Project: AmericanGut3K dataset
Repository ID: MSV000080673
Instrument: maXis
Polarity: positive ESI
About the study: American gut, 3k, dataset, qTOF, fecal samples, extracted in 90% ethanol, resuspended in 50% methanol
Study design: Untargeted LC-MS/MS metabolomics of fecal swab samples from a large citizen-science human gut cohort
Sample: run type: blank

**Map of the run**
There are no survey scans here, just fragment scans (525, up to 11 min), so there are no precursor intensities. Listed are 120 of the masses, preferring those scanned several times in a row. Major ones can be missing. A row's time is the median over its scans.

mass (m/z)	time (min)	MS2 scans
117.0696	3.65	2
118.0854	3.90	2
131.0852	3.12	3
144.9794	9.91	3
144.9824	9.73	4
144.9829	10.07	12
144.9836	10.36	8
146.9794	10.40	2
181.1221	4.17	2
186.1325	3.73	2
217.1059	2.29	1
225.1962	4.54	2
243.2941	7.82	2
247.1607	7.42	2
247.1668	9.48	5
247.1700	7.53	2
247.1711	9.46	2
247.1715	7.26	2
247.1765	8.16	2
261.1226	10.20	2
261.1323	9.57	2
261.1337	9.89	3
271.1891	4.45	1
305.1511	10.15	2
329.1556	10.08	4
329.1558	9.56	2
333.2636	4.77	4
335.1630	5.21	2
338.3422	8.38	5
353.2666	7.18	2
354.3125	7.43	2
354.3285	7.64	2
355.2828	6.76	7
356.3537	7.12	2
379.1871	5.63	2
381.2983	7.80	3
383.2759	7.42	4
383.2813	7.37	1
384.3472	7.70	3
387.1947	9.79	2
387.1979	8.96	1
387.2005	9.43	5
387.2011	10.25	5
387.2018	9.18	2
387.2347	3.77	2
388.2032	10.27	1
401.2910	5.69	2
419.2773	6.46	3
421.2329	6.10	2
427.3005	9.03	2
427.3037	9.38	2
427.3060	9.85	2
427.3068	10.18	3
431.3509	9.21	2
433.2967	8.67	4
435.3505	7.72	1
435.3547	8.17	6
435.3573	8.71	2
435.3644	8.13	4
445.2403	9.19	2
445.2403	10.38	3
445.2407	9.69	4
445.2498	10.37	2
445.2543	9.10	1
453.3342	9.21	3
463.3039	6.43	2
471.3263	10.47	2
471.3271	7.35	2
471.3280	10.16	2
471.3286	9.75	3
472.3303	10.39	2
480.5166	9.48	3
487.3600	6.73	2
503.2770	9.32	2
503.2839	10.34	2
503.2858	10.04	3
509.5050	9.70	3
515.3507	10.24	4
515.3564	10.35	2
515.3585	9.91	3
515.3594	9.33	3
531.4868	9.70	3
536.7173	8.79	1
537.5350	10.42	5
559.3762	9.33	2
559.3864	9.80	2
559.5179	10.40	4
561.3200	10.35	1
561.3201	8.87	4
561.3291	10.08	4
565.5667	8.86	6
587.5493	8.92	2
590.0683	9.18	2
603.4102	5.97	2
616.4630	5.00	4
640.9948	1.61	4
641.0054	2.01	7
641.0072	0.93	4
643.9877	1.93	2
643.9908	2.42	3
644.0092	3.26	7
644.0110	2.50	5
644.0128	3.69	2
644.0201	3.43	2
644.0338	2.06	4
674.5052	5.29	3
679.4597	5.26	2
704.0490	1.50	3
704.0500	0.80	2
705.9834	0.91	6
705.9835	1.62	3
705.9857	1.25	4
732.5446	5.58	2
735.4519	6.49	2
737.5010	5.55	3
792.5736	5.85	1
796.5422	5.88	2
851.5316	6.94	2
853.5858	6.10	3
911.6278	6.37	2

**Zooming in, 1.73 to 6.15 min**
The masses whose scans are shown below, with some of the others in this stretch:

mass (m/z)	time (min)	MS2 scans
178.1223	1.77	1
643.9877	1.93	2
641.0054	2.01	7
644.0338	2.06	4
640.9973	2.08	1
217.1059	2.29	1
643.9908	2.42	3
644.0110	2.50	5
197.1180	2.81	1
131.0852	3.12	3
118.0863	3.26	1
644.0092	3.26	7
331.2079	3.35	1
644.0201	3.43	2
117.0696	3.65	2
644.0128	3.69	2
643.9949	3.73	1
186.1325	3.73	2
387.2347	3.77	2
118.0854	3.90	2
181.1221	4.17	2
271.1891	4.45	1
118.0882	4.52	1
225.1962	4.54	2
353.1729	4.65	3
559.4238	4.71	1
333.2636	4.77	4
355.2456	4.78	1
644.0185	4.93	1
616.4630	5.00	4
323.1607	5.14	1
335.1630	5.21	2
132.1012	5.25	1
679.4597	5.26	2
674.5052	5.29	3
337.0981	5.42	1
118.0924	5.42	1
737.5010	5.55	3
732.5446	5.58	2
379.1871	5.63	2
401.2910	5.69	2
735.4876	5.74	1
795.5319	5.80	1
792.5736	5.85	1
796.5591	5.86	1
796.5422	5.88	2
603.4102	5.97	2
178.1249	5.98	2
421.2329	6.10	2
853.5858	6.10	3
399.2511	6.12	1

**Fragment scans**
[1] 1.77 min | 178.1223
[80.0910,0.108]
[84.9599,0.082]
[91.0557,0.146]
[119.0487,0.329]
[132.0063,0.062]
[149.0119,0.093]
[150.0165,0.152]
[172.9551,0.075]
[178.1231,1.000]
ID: Ion formula C11H16NO+; adduct and structure open.

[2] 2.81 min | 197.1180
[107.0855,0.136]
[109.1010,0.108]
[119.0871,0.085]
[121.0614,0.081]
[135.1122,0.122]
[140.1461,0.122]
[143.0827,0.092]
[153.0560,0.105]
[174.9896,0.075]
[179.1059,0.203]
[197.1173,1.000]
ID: Tentatively Loliolide, CC1(C)CC(O)CC2(C)OC(=O)C=C12 (C11H16O3, [M+H]+).

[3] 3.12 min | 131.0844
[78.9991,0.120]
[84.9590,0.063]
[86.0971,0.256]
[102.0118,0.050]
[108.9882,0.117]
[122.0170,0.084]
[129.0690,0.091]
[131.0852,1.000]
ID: Low-mass fragments fit 129.0690 C10H9+. No formula scored well. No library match.

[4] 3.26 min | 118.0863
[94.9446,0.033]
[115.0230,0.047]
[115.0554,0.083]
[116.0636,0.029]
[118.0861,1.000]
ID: Ion formula C5H12NO2+; adduct and structure open.

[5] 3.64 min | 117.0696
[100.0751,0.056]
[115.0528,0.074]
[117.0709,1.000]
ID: Ion formula C9H9+; adduct and structure open. This scan alone may not settle the call.

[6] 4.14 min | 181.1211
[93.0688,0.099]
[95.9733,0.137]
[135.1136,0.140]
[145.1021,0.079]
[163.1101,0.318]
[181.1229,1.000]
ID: Best ion formula, uncertain: C11H17O2+. This scan alone may not settle the call.

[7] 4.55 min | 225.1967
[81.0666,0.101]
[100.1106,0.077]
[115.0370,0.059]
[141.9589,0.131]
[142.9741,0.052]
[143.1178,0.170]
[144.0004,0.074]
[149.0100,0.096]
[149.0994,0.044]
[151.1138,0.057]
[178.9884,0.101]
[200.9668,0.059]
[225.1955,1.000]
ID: [M+H]+ of C13H24N2O, probably Dicyclohexylurea, O=C(NC1CCCCC1)NC1CCCCC1.

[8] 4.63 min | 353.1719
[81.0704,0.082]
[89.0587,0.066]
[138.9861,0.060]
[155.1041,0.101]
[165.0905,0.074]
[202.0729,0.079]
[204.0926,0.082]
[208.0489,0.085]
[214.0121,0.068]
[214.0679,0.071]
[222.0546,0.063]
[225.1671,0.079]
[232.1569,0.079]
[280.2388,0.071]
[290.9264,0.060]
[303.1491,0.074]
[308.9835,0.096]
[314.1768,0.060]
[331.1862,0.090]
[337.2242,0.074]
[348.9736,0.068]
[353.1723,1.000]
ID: Best ion formula, uncertain: C20H26NaO4+.

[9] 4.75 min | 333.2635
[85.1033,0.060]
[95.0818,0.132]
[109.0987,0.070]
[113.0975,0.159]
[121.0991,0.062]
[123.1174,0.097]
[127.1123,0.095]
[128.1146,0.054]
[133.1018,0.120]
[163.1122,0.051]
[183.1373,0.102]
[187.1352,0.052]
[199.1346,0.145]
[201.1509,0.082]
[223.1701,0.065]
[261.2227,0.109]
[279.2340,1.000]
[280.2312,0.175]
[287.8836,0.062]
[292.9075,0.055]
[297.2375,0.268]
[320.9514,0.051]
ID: Best ion formula, uncertain: C18H37O5+. This scan alone may not settle the call.

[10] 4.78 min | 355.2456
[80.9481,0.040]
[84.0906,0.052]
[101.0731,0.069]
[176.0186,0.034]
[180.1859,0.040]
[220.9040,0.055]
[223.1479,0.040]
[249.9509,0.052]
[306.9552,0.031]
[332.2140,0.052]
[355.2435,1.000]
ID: Best ion formula, uncertain: C18H36NaO5+. This ion alone may not settle the call.

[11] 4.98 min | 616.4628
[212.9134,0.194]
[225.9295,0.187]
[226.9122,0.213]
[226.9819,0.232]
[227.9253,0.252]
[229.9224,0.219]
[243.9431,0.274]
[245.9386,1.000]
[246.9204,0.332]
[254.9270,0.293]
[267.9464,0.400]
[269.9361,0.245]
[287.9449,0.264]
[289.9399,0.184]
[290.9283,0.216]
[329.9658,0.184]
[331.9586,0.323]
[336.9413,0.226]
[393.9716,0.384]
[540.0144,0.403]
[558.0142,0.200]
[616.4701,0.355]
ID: Best ion formula, uncertain: C30H66NO11+. This scan alone may not settle the call. Much of the strong signal is not assigned to this ion.

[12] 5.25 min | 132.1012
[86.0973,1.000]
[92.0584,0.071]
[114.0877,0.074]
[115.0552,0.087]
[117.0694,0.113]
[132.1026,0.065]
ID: Best ion formula, uncertain: C6H14NO2+. This scan alone may not settle the call.

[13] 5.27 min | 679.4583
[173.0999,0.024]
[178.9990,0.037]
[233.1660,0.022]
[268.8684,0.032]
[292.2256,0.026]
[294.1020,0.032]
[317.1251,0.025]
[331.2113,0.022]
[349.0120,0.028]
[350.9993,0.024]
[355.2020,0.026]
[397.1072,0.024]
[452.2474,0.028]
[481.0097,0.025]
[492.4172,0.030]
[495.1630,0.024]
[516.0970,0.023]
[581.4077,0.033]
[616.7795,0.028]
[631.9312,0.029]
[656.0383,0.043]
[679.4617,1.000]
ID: Best ion formula, uncertain: C33H68NaO12+. This ion alone may not settle the call.

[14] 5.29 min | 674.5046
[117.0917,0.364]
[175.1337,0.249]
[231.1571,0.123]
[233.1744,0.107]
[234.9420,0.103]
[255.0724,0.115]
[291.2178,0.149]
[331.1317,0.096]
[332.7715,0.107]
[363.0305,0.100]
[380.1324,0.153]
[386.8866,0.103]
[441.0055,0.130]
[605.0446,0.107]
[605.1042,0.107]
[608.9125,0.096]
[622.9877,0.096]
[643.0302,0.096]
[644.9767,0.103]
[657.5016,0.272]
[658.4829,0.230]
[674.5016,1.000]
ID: Ion formula C33H72NO12+; adduct and structure open. This scan alone may not settle the call.

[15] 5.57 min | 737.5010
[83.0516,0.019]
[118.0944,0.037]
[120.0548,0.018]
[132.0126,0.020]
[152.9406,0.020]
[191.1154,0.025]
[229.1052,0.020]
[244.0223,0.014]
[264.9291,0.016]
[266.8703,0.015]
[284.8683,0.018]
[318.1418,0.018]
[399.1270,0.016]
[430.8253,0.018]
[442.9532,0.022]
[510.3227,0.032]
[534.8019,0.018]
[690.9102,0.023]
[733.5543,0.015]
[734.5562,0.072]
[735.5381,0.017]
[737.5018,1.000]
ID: Ion formula C36H74NaO13+; adduct and structure open. This ion alone may not settle the call.

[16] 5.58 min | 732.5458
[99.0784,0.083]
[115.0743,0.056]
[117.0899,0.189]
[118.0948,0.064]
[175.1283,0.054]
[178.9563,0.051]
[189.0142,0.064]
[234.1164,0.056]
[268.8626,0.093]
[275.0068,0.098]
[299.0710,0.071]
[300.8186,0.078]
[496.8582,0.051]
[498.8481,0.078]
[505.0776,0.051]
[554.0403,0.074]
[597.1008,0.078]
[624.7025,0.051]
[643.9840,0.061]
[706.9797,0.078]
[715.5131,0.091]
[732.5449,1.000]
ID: Best ion formula, uncertain: C36H78NO13+.

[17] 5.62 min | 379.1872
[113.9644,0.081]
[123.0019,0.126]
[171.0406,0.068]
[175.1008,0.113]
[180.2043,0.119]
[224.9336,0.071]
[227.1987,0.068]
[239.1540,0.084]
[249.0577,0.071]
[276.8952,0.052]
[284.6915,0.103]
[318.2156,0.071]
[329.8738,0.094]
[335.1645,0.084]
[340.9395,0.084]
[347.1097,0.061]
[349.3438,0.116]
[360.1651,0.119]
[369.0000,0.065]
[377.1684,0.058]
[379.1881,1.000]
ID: Best ion formula, uncertain: C22H28NaO4+. This scan alone may not settle the call.

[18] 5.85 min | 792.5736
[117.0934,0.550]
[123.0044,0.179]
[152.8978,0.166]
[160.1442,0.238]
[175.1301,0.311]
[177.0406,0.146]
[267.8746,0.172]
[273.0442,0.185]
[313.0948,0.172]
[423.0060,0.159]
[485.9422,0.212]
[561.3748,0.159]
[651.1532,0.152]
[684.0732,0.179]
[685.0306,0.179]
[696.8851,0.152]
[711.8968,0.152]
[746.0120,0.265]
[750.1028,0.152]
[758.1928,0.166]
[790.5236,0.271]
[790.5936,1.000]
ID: Best ion formula, uncertain: C42H83NO10P+. Much of the strong signal is not assigned to this ion.

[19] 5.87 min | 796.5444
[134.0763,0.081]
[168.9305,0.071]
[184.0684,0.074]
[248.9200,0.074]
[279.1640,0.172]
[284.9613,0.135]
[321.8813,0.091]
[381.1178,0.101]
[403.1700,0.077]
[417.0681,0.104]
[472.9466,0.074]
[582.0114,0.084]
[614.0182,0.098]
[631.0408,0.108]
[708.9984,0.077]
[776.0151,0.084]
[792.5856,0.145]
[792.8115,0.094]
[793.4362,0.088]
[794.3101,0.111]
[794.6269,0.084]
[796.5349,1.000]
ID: Best ion formula, uncertain: C42H80NNaO9P+. This ion alone may not settle the call.

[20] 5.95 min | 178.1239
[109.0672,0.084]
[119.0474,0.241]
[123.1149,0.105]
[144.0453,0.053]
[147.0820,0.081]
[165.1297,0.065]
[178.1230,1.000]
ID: Ion formula C11H16NO+; adduct and structure open. This scan alone may not settle the call.

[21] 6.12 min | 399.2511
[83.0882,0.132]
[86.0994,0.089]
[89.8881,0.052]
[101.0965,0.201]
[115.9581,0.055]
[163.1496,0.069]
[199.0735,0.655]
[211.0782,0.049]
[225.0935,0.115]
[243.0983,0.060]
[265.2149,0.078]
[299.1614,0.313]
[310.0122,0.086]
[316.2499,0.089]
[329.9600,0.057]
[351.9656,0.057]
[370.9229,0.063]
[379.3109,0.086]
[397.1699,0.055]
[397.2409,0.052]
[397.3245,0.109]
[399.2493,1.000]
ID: Likely Tri(butoxyethyl)phosphate, CCCCOCCOP(=O)(OCCOCCCC)OCCOCCCC or a close isomer (C18H39O7P, [M+H]+). (p = 0.84).
Possible structures for C18H39O7P [M+H]+ (probability):
  0.53 Tri(butoxyethyl)phosphate, CCCCOCCOP(=O)(OCCOCCCC)OCCOCCCC
  0.09 tris[1-(2-methylpropoxy)ethyl] phosphate, CC(C)COC(C)OP(=O)(OC(C)OCC(C)C)OC(C)OCC(C)C
  0.38 not listed
Peaks:
  399.2493 = C18H40O7P+ precursor
  299.1614 = C12H28O6P+ loss of C6H12O
  265.2149 = C17H29O2+
  243.0983 = C8H20O6P+ loss of C10H20O
  199.0735 = C6H16O5P+
  101.0965 = C6H13O+

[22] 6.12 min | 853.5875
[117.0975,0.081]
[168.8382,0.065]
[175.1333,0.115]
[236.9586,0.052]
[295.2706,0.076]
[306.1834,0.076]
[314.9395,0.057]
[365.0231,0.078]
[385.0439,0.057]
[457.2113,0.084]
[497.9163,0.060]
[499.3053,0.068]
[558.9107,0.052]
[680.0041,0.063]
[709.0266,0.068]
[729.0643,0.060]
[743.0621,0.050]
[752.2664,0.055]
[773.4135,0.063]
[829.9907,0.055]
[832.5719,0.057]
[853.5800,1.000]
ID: Best ion formula, uncertain: C42H86NaO15+. This ion alone may not settle the call.

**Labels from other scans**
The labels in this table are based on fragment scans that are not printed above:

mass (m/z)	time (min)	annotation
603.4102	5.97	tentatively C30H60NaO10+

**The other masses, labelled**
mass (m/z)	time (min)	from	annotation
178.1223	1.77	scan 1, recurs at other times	probably C11H16NO+ (perhaps background, or a peak's tail)
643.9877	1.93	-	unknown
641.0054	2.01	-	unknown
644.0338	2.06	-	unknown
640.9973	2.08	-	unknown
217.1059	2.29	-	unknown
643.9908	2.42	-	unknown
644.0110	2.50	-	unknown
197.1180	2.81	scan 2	tentatively Loliolide, C11H16O3 [M+H]+
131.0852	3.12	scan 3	unknown
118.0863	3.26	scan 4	probably C5H12NO2+
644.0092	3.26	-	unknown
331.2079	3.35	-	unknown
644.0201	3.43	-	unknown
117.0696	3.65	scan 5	probably C9H9+
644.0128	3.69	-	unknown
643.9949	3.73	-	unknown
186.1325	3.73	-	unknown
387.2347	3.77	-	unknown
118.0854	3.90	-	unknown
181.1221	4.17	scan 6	tentatively C11H17O2+
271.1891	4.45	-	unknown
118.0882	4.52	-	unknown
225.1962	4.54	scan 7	likely Dicyclohexylurea, C13H24N2O [M+H]+, usually a lab contaminant
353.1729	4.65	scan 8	tentatively C20H26NaO4+
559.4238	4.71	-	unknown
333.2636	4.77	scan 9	tentatively C18H37O5+
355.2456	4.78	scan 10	tentatively C18H36NaO5+
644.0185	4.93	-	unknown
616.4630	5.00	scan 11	tentatively C30H66NO11+ (the spectrum may be mixed)
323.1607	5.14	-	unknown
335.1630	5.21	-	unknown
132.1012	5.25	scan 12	tentatively C6H14NO2+
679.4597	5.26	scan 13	tentatively C33H68NaO12+
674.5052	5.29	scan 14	probably C33H72NO12+
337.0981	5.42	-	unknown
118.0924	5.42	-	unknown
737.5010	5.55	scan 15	probably C36H74NaO13+
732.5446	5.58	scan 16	tentatively C36H78NO13+
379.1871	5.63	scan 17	tentatively C22H28NaO4+
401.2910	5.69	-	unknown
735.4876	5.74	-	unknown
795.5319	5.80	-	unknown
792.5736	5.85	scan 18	tentatively C42H83NO10P+ (the spectrum may be mixed)
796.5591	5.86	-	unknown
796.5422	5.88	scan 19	tentatively C42H80NNaO9P+
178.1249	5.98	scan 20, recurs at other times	probably C11H16NO+ (perhaps background, or a peak's tail)
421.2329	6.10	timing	probably [M+Na]+ of the molecule that gives 399.2511 (likely Tri(butoxyethyl)phosphate or an isomer), usually a lab contaminant
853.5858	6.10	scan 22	tentatively C42H86NaO15+
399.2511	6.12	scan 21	likely Tri(butoxyethyl)phosphate or an isomer, C18H39O7P [M+H]+, usually a lab contaminant

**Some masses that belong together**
- At 6.12 min, 2 masses probably come from one molecule, likely Tri(butoxyethyl)phosphate or an isomer (C18H39O7P), usually a lab contaminant: 399.2511 [M+H]+ and 421.2329 [M+Na]+.